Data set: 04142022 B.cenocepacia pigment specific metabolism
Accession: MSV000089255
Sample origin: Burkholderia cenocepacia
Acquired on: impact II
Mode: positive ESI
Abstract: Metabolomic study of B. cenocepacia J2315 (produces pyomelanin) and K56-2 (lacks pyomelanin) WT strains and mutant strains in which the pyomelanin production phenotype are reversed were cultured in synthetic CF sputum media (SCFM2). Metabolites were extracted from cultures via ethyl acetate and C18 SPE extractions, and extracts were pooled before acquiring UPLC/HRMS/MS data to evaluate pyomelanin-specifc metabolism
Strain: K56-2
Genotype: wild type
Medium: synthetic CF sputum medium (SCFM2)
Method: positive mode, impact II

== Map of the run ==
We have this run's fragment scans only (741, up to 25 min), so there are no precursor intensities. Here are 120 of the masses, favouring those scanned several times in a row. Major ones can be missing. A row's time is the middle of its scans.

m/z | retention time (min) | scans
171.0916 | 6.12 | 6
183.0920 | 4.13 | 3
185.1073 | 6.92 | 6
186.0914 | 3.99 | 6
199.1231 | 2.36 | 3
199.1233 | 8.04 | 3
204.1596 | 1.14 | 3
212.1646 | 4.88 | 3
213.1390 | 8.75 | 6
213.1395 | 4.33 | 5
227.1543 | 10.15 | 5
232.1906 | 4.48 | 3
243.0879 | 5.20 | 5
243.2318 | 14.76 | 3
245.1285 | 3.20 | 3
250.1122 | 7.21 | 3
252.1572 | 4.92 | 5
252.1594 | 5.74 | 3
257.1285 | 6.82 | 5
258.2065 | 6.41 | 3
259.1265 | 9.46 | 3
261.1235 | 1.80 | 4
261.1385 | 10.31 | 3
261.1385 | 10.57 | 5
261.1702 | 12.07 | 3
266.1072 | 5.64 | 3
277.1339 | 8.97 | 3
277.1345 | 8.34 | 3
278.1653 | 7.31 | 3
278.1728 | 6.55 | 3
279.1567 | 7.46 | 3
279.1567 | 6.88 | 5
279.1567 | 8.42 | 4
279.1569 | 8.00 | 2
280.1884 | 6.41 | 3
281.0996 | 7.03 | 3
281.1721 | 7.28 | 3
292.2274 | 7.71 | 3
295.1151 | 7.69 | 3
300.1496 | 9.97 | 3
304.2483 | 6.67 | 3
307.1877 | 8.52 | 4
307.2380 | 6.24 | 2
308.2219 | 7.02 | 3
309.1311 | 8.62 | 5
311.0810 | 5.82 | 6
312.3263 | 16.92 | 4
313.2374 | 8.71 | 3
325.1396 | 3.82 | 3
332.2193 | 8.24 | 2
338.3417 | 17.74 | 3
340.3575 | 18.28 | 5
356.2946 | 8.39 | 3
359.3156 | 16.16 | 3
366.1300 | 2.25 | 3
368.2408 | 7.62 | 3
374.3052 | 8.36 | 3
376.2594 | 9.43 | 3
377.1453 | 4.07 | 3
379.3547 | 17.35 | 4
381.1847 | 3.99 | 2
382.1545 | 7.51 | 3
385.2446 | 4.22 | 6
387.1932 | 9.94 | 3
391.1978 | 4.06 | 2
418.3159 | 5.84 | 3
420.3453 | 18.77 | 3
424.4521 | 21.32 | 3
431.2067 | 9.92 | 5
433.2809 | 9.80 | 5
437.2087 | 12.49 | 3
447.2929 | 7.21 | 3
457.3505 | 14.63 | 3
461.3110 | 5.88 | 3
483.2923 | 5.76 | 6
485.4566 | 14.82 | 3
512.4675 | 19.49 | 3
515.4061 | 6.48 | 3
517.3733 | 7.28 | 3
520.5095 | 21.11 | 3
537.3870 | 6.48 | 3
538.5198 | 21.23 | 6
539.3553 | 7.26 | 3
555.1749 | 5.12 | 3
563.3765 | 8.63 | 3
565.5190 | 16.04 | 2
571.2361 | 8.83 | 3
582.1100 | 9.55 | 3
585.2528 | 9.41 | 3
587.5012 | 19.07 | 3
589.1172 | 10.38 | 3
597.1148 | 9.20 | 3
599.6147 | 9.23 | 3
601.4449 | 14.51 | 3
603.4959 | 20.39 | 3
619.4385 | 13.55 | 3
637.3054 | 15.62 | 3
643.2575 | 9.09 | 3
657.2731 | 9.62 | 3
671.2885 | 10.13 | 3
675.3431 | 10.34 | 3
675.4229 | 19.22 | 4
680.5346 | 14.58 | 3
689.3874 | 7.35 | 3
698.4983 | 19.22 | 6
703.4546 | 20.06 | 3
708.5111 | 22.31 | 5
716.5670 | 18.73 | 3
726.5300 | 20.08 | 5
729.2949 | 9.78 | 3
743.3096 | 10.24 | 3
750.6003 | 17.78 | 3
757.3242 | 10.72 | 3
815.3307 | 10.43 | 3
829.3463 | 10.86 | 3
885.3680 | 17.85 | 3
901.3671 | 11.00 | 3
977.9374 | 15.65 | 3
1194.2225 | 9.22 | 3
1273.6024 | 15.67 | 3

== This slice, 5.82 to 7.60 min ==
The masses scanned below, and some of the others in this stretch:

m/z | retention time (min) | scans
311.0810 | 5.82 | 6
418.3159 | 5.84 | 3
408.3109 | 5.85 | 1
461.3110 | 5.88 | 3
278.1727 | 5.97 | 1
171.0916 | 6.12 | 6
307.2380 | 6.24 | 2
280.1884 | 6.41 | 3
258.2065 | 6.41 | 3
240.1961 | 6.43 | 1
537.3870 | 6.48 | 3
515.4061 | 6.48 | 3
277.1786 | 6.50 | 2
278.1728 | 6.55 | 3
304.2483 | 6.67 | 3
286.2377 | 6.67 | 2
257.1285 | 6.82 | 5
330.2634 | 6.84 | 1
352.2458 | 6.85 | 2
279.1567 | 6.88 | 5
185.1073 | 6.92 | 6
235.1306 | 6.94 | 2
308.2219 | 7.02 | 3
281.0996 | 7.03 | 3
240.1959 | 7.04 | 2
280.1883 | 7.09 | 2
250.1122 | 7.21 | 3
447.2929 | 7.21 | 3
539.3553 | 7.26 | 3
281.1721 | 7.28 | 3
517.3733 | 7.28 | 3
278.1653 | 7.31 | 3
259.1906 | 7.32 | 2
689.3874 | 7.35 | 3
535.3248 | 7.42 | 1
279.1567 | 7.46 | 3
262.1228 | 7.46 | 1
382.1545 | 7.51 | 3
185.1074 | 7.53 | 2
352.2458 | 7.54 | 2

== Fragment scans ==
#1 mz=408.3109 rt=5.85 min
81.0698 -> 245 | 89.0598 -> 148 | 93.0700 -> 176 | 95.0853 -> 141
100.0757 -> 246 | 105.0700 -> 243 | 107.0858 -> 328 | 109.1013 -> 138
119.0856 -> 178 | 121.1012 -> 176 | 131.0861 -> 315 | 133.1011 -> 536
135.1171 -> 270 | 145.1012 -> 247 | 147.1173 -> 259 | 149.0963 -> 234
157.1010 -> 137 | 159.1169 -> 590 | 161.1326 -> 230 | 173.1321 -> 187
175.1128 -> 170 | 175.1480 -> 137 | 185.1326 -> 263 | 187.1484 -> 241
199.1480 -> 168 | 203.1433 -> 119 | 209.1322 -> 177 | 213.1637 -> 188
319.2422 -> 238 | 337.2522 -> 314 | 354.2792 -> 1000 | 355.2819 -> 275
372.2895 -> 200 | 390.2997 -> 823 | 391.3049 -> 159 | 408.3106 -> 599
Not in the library, but it fragments like 3a,7k-chenodeoxy-cholic-acid (CC(CCC(=O)O)C1CCC2C3C(=O)CC4CC(O)CCC4(C)C3CCC12C) offset by +17.0265 = +H3N. Ion formula C24H42NO4+. The link is tentative.
Peak formulas, by exact mass: m/z 81.0698 C6H9+; m/z 93.0700 C7H9+; m/z 95.0853 C7H11+; m/z 105.0700 C8H9+; m/z 107.0858 C8H11+; m/z 109.1013 C8H13+; m/z 119.0856 C9H11+; m/z 121.1012 C9H13+; m/z 131.0861 C10H11+; m/z 133.1011 C10H13+; m/z 135.1171 C10H15+; m/z 145.1012 C11H13+; m/z 147.1173 C11H15+; m/z 157.1010 C12H13+; m/z 159.1169 C12H15+; m/z 161.1326 C12H17+; m/z 173.1321 C13H17+; m/z 175.1480 C13H19+; m/z 185.1326 C14H17+; m/z 187.1484 C14H19+; m/z 199.1480 C15H19+; m/z 203.1433 C14H19O+; m/z 209.1322 C16H17+; m/z 213.1637 C16H21+; m/z 319.2422 C24H31+; m/z 337.2522 C24H33O+; m/z 354.2792 C24H36NO+ (loss of 3 H2O); m/z 372.2895 C24H38NO2+ (loss of 2 H2O); m/z 390.2997 C24H40NO3+ (loss of H2O); m/z 408.3106 precursor

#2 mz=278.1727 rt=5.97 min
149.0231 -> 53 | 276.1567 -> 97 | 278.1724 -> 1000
Best ion formula, uncertain: C14H25NNaO3+.

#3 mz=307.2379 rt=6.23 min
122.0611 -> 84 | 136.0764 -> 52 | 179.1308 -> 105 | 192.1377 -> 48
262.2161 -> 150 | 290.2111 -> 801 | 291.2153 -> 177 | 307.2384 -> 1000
Ion formula C18H31N2O2+; adduct and structure open.
Peak formulas, by exact mass: m/z 136.0764 C8H10NO+ (loss of C10H21NO); m/z 179.1308 C11H17NO+•; m/z 192.1377 C12H18NO+ (loss of C6H13NO); m/z 262.2161 C17H28NO+ (loss of CH3NO); m/z 290.2111 C18H28NO2+ (loss of NH3); m/z 307.2384 precursor

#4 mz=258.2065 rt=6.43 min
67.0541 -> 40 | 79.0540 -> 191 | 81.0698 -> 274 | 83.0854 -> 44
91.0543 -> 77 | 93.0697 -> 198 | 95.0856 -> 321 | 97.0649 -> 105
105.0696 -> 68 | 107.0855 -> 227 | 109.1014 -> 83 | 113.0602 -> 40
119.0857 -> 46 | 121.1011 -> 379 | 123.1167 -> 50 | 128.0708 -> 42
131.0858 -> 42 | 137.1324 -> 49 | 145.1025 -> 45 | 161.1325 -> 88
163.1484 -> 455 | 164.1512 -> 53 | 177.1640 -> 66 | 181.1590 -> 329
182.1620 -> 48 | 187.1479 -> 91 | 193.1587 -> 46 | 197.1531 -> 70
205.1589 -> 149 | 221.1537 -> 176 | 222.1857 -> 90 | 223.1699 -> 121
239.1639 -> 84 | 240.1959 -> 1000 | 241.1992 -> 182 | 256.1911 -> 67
Ion formula C14H28NO3+; adduct and structure open.
Peak formulas, by exact mass: m/z 67.0541 C5H7+ (loss of C9H21NO3); m/z 79.0540 C6H7+; m/z 81.0698 C6H9+ (loss of C8H19NO3); m/z 83.0854 C6H11+ (loss of C8H17NO3); m/z 91.0543 C7H7+; m/z 93.0697 C7H9+; m/z 95.0856 C7H11+ (loss of C7H17NO3); m/z 97.0649 C6H9O+ (loss of C8H19NO2); m/z 105.0696 C8H9+; m/z 107.0855 C8H11+; m/z 109.1014 C8H13+ (loss of C6H15NO3); m/z 113.0602 C6H9O2+ (loss of C8H19NO); m/z 119.0857 C9H11+; m/z 121.1011 C9H13+; m/z 123.1167 C9H15+ (loss of C5H13NO3); m/z 128.0708 C6H10NO2+ (loss of C8H18O); m/z 131.0858 C10H11+; m/z 137.1324 C10H17+ (loss of C4H11NO3); m/z 161.1325 C12H17+; m/z 163.1484 C12H19+; m/z 177.1640 C13H21+; m/z 181.1590 C12H21O+ (loss of C2H7NO2); m/z 187.1479 C14H19+; m/z 193.1587 C13H21O+; m/z 197.1531 C12H21O2+ (loss of C2H7NO); m/z 205.1589 C14H21O+ (loss of 2 H2O + NH3); m/z 222.1857 C14H24NO+ (loss of 2 H2O); m/z 223.1699 C14H23O2+ (loss of H2O + NH3); m/z 240.1959 C14H26NO2+ (loss of H2O)

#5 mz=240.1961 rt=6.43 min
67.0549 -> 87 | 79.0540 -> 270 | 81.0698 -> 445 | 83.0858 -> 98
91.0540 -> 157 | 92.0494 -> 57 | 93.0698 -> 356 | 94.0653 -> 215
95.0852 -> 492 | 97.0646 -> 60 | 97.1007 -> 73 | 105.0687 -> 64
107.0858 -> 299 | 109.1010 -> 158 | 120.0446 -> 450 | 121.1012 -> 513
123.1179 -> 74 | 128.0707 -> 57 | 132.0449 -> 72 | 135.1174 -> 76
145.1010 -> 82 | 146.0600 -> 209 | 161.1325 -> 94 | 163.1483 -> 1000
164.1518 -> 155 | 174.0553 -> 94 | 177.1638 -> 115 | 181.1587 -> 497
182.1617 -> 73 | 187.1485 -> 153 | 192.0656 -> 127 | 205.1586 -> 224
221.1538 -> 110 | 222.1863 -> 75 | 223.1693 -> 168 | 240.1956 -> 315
Ion formula C14H26NO2+; adduct and structure open.
Peak formulas, by exact mass: m/z 67.0549 C5H7+ (loss of C9H19NO2); m/z 79.0540 C6H7+ (loss of C8H19NO2); m/z 81.0698 C6H9+ (loss of C8H17NO2); m/z 83.0858 C6H11+ (loss of C8H15NO2); m/z 91.0540 C7H7+; m/z 93.0698 C7H9+ (loss of C7H17NO2); m/z 95.0852 C7H11+ (loss of C7H15NO2); m/z 97.0646 C6H9O+ (loss of C8H17NO); m/z 97.1007 C7H13+ (loss of C7H13NO2); m/z 107.0858 C8H11+ (loss of C6H15NO2); m/z 109.1010 C8H13+ (loss of C6H13NO2); m/z 121.1012 C9H13+ (loss of C5H13NO2); m/z 135.1174 C10H15+ (loss of C4H11NO2); m/z 145.1010 C11H13+; m/z 161.1325 C12H17+; m/z 163.1483 C12H19+ (loss of C2H7NO2); m/z 177.1638 C13H21+ (loss of CH5NO2); m/z 181.1587 C12H21O+ (loss of C2H5NO); m/z 187.1485 C14H19+ (loss of 2 H2O + NH3); m/z 205.1586 C14H21O+ (loss of H2O + NH3); m/z 223.1693 C14H23O2+ (loss of NH3); m/z 240.1956 precursor

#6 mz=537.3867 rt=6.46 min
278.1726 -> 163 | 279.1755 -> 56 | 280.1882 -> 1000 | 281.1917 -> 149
Ion formula C28H54N2NaO6+; adduct and structure open.
Peak formulas, by exact mass: m/z 278.1726 C14H25NNaO3+; m/z 280.1882 C14H27NNaO3+

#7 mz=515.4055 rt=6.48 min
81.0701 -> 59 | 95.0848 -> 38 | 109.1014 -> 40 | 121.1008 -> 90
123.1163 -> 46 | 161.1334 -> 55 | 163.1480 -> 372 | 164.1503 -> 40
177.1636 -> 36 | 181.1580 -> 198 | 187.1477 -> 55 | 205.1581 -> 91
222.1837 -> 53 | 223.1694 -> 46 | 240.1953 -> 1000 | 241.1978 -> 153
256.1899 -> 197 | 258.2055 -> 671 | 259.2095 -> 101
Ion formula C28H55N2O6+; adduct and structure open.
Peak formulas, by exact mass: m/z 81.0701 C6H9+; m/z 109.1014 C8H13+; m/z 121.1008 C9H13+; m/z 123.1163 C9H15+; m/z 161.1334 C12H17+; m/z 163.1480 C12H19+; m/z 181.1580 C12H21O+; m/z 187.1477 C14H19+; m/z 205.1581 C14H21O+; m/z 223.1694 C14H23O2+; m/z 240.1953 C14H26NO2+; m/z 256.1899 C14H26NO3+; m/z 258.2055 C14H28NO3+

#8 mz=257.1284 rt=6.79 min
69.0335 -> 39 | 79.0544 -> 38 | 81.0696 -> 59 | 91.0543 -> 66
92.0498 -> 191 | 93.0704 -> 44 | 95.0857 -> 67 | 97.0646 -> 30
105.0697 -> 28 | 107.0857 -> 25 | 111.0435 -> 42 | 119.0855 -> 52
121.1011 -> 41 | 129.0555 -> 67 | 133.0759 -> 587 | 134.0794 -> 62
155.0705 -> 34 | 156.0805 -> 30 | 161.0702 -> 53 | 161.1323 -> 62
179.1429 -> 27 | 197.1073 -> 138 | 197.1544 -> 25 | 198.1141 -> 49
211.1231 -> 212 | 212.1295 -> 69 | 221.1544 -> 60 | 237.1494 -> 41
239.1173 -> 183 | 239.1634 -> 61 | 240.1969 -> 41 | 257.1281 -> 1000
Ion formula C15H17N2O2+; adduct and structure open.
Peak formulas, by exact mass: m/z 69.0335 C4H5O+ (loss of C11H12N2O); m/z 79.0544 C6H7+ (loss of C9H10N2O2); m/z 81.0696 C6H9+ (loss of C9H8N2O2); m/z 91.0543 C7H7+ (loss of C8H10N2O2); m/z 92.0498 C6H6N+ (loss of C9H11NO2); m/z 93.0704 C7H9+ (loss of C8H8N2O2); m/z 95.0857 C7H11+ (loss of C8H6N2O2); m/z 97.0646 C6H9O+ (loss of C9H8N2O); m/z 105.0697 C8H9+ (loss of C7H8N2O2); m/z 107.0857 C8H11+ (loss of C7H6N2O2); m/z 111.0435 C6H7O2+ (loss of C9H10N2); m/z 119.0855 C9H11+ (loss of C6H6N2O2); m/z 121.1011 C9H13+ (loss of C6H4N2O2); m/z 133.0759 C8H9N2+ (loss of C7H8O2); m/z 156.0805 C11H10N+ (loss of C4H7NO2); m/z 161.0702 C9H9N2O+ (loss of C6H8O); m/z 161.1323 C12H17+ (loss of C3N2O2); m/z 197.1073 C13H13N2+ (loss of C2H4O2); m/z 211.1231 C14H15N2+ (loss of CH2O2); m/z 239.1173 C15H15N2O+ (loss of H2O); m/z 257.1281 precursor

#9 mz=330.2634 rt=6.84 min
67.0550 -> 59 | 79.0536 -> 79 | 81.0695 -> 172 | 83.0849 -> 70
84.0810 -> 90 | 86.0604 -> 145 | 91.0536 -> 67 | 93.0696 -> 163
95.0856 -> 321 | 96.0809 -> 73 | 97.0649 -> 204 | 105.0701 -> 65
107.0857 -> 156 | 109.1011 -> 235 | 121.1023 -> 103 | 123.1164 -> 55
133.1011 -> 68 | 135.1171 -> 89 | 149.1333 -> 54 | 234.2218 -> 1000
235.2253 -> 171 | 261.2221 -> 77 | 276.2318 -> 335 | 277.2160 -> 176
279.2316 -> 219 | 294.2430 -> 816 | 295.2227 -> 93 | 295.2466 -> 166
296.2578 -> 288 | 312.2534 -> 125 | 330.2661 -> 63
Ion formula C18H36NO4+; adduct and structure open.
Peak formulas, by exact mass: m/z 67.0550 C5H7+; m/z 79.0536 C6H7+; m/z 81.0695 C6H9+; m/z 83.0849 C6H11+; m/z 84.0810 C5H10N+; m/z 86.0604 C4H8NO+; m/z 91.0536 C7H7+; m/z 93.0696 C7H9+; m/z 95.0856 C7H11+; m/z 96.0809 C6H10N+; m/z 97.0649 C6H9O+; m/z 105.0701 C8H9+; m/z 107.0857 C8H11+; m/z 109.1011 C8H13+; m/z 123.1164 C9H15+; m/z 133.1011 C10H13+; m/z 135.1171 C10H15+; m/z 149.1333 C11H17+; m/z 234.2218 C16H28N+; m/z 276.2318 C18H30NO+ (loss of 3 H2O); m/z 277.2160 C18H29O2+ (loss of 2 H2O + NH3); m/z 294.2430 C18H32NO2+ (loss of 2 H2O); m/z 312.2534 C18H34NO3+ (loss of H2O); m/z 330.2661 precursor

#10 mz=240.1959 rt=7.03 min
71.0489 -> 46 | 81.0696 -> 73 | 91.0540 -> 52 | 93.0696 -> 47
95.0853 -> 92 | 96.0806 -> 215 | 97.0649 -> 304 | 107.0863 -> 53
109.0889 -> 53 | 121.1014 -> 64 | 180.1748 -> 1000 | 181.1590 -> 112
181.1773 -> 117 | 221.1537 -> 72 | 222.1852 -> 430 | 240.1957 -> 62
Ion formula C14H26NO2+; adduct and structure open.
Peak formulas, by exact mass: m/z 71.0489 C4H7O+ (loss of C10H19NO); m/z 81.0696 C6H9+ (loss of C8H17NO2); m/z 91.0540 C7H7+; m/z 93.0696 C7H9+ (loss of C7H17NO2); m/z 95.0853 C7H11+ (loss of C7H15NO2); m/z 96.0806 C6H10N+ (loss of C8H16O2); m/z 97.0649 C6H9O+ (loss of C8H17NO); m/z 107.0863 C8H11+ (loss of C6H15NO2); m/z 121.1014 C9H13+ (loss of C5H13NO2); m/z 180.1748 C12H22N+ (loss of C2H4O2); m/z 181.1590 C12H21O+ (loss of C2H5NO); m/z 222.1852 C14H24NO+ (loss of H2O); m/z 240.1957 precursor

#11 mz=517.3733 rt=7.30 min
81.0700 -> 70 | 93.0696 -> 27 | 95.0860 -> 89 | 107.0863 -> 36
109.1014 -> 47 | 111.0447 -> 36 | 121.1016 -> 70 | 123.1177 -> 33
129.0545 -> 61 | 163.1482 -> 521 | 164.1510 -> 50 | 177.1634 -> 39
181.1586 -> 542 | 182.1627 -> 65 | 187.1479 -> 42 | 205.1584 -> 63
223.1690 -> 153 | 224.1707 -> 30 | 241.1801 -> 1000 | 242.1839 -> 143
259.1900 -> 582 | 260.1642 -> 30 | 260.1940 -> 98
Ion formula C28H53O8+; adduct and structure open.
Peak formulas, by exact mass: m/z 81.0700 C6H9+; m/z 95.0860 C7H11+; m/z 109.1014 C8H13+; m/z 121.1016 C9H13+; m/z 129.0545 C6H9O3+; m/z 163.1482 C12H19+; m/z 181.1586 C12H21O+; m/z 187.1479 C14H19+; m/z 205.1584 C14H21O+; m/z 223.1690 C14H23O2+; m/z 241.1801 C14H25O3+; m/z 259.1900 C14H27O4+

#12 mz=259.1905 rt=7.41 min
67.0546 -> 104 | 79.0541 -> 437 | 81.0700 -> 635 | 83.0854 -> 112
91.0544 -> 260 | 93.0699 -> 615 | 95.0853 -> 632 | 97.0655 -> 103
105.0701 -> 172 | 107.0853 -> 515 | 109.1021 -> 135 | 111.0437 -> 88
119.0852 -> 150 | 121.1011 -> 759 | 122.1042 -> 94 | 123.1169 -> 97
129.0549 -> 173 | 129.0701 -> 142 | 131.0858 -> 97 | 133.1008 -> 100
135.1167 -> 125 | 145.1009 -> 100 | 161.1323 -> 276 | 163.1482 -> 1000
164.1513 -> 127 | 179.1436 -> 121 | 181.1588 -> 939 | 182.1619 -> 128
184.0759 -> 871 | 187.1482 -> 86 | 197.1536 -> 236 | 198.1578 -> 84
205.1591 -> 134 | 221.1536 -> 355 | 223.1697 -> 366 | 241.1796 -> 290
Mass differences fit H2O to 241.1796, 2 H2O to 223.1697, 3 H2O to 205.1591. Small ions: 129.0549 C6H9O3+, 123.1169 C9H15+, 95.0853 C7H11+, 83.0854 C6H11+, 81.0700 C6H9+, 67.0546 C5H7+.

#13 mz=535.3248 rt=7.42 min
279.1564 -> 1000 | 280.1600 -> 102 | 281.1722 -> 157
Ion formula C28H48NaO8+; adduct and structure open.
Peak formulas, by exact mass: m/z 279.1564 C14H24NaO4+; m/z 281.1722 C14H26NaO4+

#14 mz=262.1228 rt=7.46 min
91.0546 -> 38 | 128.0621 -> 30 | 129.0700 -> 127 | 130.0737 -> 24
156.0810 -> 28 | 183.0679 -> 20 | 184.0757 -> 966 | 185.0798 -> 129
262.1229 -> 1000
Formula only (level 4): C18H15NO, [M+H]+.
Peak formulas, by exact mass: m/z 129.0700 C10H9+ (loss of C8H7NO); m/z 184.0757 C12H10NO+ (loss of C6H6); m/z 262.1229 precursor

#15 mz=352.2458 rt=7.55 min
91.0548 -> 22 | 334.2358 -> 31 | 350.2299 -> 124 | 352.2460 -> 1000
Best ion formula, uncertain: C18H35NNaO4+.

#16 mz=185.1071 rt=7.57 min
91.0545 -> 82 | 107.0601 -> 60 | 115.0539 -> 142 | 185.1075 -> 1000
Ion C12H13N2+, likely [M+H]+ of C12H12N2; structure open.
Peak formulas, by exact mass: m/z 91.0545 C7H7+ (loss of C5H6N2); m/z 107.0601 C6H7N2+ (loss of C6H6); m/z 115.0539 C9H7+ (loss of C3H6N2); m/z 185.1075 precursor

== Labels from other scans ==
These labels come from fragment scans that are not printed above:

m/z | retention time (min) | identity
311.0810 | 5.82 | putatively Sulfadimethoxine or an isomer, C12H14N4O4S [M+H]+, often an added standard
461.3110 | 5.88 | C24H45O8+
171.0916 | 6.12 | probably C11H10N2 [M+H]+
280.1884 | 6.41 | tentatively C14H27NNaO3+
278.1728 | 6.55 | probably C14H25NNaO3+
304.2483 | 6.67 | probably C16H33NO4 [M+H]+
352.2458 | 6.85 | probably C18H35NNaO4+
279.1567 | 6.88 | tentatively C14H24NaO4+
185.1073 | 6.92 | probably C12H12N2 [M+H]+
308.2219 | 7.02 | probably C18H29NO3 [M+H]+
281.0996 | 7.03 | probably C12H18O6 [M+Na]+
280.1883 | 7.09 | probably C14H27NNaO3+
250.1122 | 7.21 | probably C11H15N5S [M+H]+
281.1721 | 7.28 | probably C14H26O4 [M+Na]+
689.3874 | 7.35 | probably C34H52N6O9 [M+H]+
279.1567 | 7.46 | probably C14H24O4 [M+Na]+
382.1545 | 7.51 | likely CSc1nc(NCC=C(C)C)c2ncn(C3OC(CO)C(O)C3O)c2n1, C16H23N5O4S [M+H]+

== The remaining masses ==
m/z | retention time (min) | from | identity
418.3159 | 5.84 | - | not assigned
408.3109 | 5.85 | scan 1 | C24H42NO4+
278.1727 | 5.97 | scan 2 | tentatively C14H25NNaO3+
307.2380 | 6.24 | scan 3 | C18H31N2O2+
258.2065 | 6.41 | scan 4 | C14H28NO3+
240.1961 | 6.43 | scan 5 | C14H26NO2+
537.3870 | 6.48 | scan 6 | C28H54N2NaO6+
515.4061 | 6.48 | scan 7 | C28H55N2O6+
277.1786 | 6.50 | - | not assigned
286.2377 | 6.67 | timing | probably [M+H-H2O]+ of the molecule that gives 304.2483 (C16H33NO4)
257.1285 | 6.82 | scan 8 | C15H17N2O2+
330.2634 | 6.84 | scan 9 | C18H36NO4+
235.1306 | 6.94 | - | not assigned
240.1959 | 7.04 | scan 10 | C14H26NO2+
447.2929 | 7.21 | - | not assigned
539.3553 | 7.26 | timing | probably [2M+Na]+ of the molecule that gives 281.1721 (C14H26O4)
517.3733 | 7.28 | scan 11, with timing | probably [2M+H]+ of the molecule that gives 281.1721 (C14H26O4)
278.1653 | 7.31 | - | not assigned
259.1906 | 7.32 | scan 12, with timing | probably [M+H]+ of the molecule that gives 281.1721 (C14H26O4)
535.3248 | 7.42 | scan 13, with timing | probably [2M+Na]+ of the molecule that gives 279.1567 (C14H24O4)
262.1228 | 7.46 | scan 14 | probably C18H15NO [M+H]+
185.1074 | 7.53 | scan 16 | probably C12H12N2 [M+H]+
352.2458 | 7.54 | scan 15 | tentatively C18H35NNaO4+

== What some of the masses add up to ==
- At 6.67 min, 2 masses probably come from one molecule, C16H33NO4: 304.2483 [M+H]+ and 286.2377 [M+H-H2O]+.
- At 7.28 min, 4 masses probably come from one molecule, C14H26O4: 281.1721 [M+Na]+, 259.1906 [M+H]+, 517.3733 [2M+H]+ and 539.3553 [2M+Na]+.
- At 7.46 min, 2 masses probably come from one molecule, C14H24O4: 279.1567 [M+Na]+ and 535.3248 [2M+Na]+.